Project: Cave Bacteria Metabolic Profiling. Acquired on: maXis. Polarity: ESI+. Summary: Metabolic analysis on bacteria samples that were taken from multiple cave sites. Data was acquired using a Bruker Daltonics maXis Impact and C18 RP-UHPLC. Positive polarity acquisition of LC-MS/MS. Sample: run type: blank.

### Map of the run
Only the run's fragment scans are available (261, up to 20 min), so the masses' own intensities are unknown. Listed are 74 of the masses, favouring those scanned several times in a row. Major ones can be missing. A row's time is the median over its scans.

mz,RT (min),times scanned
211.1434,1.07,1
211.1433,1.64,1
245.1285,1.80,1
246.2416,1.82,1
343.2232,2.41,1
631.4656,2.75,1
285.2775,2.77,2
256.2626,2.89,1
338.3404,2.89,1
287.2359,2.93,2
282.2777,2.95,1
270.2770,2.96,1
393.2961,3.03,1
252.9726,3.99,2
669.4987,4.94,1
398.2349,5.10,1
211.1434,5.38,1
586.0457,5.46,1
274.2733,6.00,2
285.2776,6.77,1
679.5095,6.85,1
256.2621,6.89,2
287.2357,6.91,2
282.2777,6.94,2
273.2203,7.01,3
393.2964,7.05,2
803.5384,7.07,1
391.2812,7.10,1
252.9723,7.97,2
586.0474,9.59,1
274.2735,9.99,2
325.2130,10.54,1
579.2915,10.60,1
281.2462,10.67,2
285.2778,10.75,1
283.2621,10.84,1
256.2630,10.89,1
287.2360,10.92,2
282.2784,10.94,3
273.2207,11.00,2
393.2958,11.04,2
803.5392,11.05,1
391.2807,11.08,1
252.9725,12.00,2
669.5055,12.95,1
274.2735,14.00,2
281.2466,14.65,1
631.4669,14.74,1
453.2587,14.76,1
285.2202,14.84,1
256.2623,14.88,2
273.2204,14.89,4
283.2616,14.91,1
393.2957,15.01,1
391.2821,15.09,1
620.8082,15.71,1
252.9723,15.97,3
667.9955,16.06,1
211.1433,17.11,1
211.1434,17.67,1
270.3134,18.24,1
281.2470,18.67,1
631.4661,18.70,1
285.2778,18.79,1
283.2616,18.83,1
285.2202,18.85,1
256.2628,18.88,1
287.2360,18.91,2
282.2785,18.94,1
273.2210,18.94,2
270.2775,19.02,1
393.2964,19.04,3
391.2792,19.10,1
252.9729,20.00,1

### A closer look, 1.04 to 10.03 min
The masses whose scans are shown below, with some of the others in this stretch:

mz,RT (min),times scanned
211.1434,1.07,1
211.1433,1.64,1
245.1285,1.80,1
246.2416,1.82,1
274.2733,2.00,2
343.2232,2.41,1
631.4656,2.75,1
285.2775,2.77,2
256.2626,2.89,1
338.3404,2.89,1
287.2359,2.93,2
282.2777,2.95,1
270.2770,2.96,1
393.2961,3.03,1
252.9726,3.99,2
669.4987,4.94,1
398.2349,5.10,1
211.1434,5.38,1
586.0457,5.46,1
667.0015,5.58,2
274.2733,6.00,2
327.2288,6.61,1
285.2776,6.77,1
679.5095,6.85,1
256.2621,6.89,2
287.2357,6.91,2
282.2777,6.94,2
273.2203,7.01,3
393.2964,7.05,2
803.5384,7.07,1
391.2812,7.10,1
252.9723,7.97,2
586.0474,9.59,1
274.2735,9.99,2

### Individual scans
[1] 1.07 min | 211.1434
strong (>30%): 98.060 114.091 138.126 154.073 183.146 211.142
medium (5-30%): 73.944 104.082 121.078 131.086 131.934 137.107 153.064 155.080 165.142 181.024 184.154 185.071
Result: Tentatively Cyclo(proline-leucine), CC(C)CC1NC(=O)C2CCCN2C1=O or a related isomer (C11H18N2O2, [M+H]+). Estimated probability 0.56.
Peak assignments: m/z 98.060 C5H8NO+ (C6H11NO lost); m/z 114.091 C6H12NO+ (C5H7NO lost); m/z 121.078 C7H9N2+ (C4H10O2 lost); m/z 131.086 C10H11+; m/z 137.107 C8H13N2+ (C3H6O2 lost); m/z 138.126 C9H16N+ (C2H3NO2 lost); m/z 153.064 C7H9N2O2+ (C4H10 lost); m/z 155.080 C7H11N2O2+ (C4H8 lost); m/z 211.142 C11H19N2O2+ (precursor)

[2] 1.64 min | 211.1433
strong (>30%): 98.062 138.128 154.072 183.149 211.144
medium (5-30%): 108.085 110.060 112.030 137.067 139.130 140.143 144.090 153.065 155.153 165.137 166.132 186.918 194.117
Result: Tentative composition C11H19N2O2+.

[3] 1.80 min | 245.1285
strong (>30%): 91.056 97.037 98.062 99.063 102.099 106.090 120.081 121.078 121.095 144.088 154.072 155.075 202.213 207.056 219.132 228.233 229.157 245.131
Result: Tentatively cyclo(L-Phe-D-Pro), O=C1NC(Cc2ccccc2)C(=O)N2CCCC12 or a related isomer (C14H16N2O2, [M+H]+). Some main peaks are unassigned, so the spectrum may be mixed.

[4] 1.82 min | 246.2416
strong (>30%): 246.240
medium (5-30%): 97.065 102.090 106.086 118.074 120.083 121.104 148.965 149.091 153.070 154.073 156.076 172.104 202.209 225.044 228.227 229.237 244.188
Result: Tentative composition C14H32NO2+. A better scan would help confirm this.

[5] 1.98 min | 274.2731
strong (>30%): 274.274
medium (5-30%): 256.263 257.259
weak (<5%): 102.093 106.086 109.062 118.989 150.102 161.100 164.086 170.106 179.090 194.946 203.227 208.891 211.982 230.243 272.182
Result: Tentative composition C16H36NO2+. Estimated probability 0.68.
Peak assignments: m/z 102.093 C5H12NO+ (C11H24O lost); m/z 106.086 C4H12NO2+ (C12H24 lost); m/z 256.263 C16H34NO+ (H2O lost); m/z 274.274 C16H36NO2+ (precursor)

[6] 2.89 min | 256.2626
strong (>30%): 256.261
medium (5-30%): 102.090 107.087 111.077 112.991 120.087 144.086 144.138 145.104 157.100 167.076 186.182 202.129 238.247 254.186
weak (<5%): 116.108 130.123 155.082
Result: No confident formula. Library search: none.

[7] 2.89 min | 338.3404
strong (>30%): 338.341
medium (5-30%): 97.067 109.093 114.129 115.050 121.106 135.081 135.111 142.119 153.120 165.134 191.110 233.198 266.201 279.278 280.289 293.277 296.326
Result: Tentative composition C22H44NO+. A better scan would help confirm this. Some main peaks are unassigned, so the spectrum may be mixed.

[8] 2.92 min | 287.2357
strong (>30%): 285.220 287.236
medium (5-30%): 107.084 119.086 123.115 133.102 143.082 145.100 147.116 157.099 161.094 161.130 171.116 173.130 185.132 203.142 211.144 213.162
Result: The ion is C20H31O+. Estimated probability 1.00.
Peak assignments: m/z 107.084 C8H11+ (C12H20O lost); m/z 119.086 C9H11+ (C11H20O lost); m/z 133.102 C10H13+ (C10H18O lost); m/z 145.100 C11H13+ (C9H18O lost); m/z 147.116 C11H15+ (C9H16O lost); m/z 161.094 C11H13O+ (C9H18 lost); m/z 171.116 C13H15+ (C7H16O lost); m/z 185.132 C14H17+ (C6H14O lost); m/z 203.142 C14H19O+ (C6H12 lost); m/z 213.162 C16H21+ (C4H10O lost); m/z 287.236 C20H31O+ (precursor)

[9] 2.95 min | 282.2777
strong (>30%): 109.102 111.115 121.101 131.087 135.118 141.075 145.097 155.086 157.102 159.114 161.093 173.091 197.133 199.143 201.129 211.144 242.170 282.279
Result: Tentative composition C18H36NO+. A better scan would help confirm this. Some main peaks are unassigned, so the spectrum may be mixed.

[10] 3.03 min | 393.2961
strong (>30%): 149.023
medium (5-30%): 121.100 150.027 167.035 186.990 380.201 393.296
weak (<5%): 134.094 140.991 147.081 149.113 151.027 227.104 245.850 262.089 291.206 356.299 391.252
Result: Tentative composition C22H42NaO4+. A better scan would help confirm this.

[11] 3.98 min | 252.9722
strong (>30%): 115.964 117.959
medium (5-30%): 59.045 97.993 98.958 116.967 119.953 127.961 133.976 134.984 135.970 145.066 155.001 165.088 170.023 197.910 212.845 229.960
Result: Likely inorganic or metal-containing ion. A better scan would help confirm this. Estimated probability 0.76.

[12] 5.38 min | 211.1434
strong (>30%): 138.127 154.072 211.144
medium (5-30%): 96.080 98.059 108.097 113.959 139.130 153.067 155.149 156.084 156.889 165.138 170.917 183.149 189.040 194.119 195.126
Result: Tentative composition C11H19N2O2+.

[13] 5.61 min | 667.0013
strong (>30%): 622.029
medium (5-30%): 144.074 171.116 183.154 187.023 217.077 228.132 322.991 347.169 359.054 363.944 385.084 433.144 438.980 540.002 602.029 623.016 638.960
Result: Losses from the precursor: CO2 to 623.016. No confident formula. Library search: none.

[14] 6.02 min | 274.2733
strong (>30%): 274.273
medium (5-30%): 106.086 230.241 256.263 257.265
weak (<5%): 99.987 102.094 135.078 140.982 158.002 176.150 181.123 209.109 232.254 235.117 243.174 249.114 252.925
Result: Tentative composition C16H36NO2+.

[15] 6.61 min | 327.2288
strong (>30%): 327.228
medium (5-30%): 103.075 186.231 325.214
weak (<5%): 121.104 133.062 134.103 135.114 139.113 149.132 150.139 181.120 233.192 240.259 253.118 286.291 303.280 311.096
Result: Tentative composition C20H32NaO2+. Another ion of the same compound would help confirm this.

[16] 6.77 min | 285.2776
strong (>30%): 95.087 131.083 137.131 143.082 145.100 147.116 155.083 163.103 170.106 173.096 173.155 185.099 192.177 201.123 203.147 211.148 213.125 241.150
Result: Tentative composition C18H37O2+. Some main peaks are unassigned, so the spectrum may be mixed.

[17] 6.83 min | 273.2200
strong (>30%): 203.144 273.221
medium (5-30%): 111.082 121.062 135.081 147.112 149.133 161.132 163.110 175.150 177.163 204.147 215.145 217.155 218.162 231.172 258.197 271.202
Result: Tentative composition C19H29O+. Estimated probability 0.65.
Peak assignments: m/z 111.082 C7H11O+ (C12H18 lost); m/z 135.081 C9H11O+ (C10H18 lost); m/z 149.133 C11H17+ (C8H12O lost); m/z 161.132 C12H17+ (C7H12O lost); m/z 163.110 C11H15O+ (C8H14 lost); m/z 175.150 C13H19+ (C6H10O lost); m/z 177.163 C13H21+ (C6H8O lost); m/z 203.144 C14H19O+ (C5H10 lost); m/z 215.145 C15H19O+ (C4H10 lost); m/z 231.172 C16H23O+ (C3H6 lost); m/z 273.221 C19H29O+ (precursor)

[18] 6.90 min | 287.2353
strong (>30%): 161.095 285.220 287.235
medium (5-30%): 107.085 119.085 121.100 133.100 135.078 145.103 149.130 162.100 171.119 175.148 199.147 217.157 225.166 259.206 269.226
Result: The ion is C20H31O+. Estimated probability 1.00.
Peak assignments: m/z 107.085 C8H11+ (C12H20O lost); m/z 119.085 C9H11+ (C11H20O lost); m/z 121.100 C9H13+ (C11H18O lost); m/z 133.100 C10H13+ (C10H18O lost); m/z 145.103 C11H13+ (C9H18O lost); m/z 161.095 C11H13O+ (C9H18 lost); m/z 175.148 C13H19+ (C7H12O lost); m/z 199.147 C15H19+ (C5H12O lost); m/z 217.157 C15H21O+ (C5H10 lost); m/z 225.166 C17H21+; m/z 259.206 C18H27O+ (C2H4 lost); m/z 269.226 C20H29+ (H2O lost); m/z 287.235 C20H31O+ (precursor)

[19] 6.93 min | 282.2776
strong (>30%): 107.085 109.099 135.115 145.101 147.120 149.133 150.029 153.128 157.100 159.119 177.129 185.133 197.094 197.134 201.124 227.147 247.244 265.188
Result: Tentative composition C18H36NO+. A better scan would help confirm this. Some main peaks are unassigned, so the spectrum may be mixed.

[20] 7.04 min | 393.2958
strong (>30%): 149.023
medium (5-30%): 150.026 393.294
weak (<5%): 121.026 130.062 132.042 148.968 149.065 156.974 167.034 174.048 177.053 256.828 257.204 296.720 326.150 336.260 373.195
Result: Likely formula C22H42O4 ([M+Na]+, ion C22H42NaO4+).

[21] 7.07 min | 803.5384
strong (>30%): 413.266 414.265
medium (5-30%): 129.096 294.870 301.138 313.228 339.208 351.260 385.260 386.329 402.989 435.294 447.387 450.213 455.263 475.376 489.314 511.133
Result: Tentative composition C48H76NaO8+. Estimated probability 0.54.
Peak assignments: m/z 301.138 C16H22NaO4+; m/z 447.387 C29H51O3+; m/z 489.314 C27H46NaO6+

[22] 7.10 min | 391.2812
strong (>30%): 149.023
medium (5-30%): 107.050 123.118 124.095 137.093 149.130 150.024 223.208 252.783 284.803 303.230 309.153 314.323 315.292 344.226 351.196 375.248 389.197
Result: Likely formula C24H38O4 ([M+H]+, ion C24H39O4+). A better scan would help confirm this. Estimated probability 0.83.
Peak assignments: m/z 107.050 C7H7O+; m/z 123.118 C9H15+; m/z 149.023 C8H5O3+; m/z 223.208 C15H27O+ (C9H12O3 lost); m/z 303.230 C20H31O2+ (C4H8O2 lost)

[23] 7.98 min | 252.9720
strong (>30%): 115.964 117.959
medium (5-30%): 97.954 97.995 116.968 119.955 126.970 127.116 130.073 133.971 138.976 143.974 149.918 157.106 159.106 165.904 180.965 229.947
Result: Likely inorganic or metal-containing ion. A better scan would help confirm this. Estimated probability 0.77.

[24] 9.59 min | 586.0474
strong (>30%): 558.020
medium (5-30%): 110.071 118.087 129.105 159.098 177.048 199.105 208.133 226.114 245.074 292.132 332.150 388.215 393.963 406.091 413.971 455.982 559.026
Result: Losses from the precursor: C2H4 to 558.020. By mass alone: 118.087 C5H12NO2+. No confident formula. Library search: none.

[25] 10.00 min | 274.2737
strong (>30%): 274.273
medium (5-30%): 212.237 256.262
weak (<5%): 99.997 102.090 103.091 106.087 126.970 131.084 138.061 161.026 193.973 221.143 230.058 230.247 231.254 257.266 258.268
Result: Tentative composition C16H36NO2+. Estimated probability 0.89.
Peak assignments: m/z 102.090 C5H12NO+ (C11H24O lost); m/z 106.087 C4H12NO2+ (C12H24 lost); m/z 212.237 C14H30N+ (C2H6O2 lost); m/z 230.247 C14H32NO+ (C2H4O lost); m/z 256.262 C16H34NO+ (H2O lost); m/z 274.273 C16H36NO2+ (precursor)
Candidates, with the chance of each: Palmitic acid, CCCCCCCCCCCCCCCC(=O)O as [M+NH4]+, p=22%; Lauryldiethanolamine, CCCCCCCCCCCCN(CCO)CCO as [M+H]+, p=4%; other, p=74%

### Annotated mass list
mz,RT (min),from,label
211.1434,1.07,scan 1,"tentatively Cyclo(proline-leucine) or an isomer, C11H18N2O2 [M+H]+"
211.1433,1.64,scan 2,tentatively C11H19N2O2+
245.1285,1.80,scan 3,"tentatively cyclo(L-Phe-D-Pro) or an isomer, C14H16N2O2 [M+H]+ (the spectrum may be mixed)"
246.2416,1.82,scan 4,tentatively C14H32NO2+
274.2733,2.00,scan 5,tentatively C16H36NO2+
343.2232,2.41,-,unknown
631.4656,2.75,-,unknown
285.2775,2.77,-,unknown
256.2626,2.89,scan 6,unknown
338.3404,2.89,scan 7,tentatively C22H44NO+ (the spectrum may be mixed)
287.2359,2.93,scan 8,C20H31O+
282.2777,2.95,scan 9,tentatively C18H36NO+ (the spectrum may be mixed)
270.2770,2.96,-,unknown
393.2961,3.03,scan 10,tentatively C22H42NaO4+
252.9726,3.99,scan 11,probably an inorganic or metal-containing ion
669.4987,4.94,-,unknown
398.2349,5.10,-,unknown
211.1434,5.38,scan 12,tentatively C11H19N2O2+
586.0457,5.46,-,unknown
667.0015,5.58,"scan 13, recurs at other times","unknown (perhaps background, or a peak's tail)"
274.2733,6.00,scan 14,tentatively C16H36NO2+
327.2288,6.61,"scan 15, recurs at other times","tentatively C20H32NaO2+ (perhaps background, or a peak's tail)"
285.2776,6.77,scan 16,tentatively C18H37O2+ (the spectrum may be mixed)
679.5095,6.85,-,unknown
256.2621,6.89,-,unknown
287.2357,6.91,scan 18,C20H31O+
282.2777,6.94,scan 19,tentatively C18H36NO+ (the spectrum may be mixed)
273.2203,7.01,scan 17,tentatively C19H29O+
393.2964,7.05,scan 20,probably C22H42O4 [M+Na]+
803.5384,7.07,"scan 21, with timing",probably [2M+Na]+ of the molecule that gives 391.2812 (C24H38O4)
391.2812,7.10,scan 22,probably C24H38O4 [M+H]+
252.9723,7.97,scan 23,probably an inorganic or metal-containing ion
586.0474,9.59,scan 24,unknown
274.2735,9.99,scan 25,tentatively C16H36NO2+

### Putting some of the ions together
- At 7.10 min, 2 masses probably come from one molecule, C24H38O4: 391.2812 [M+H]+ and 803.5384 [2M+Na]+.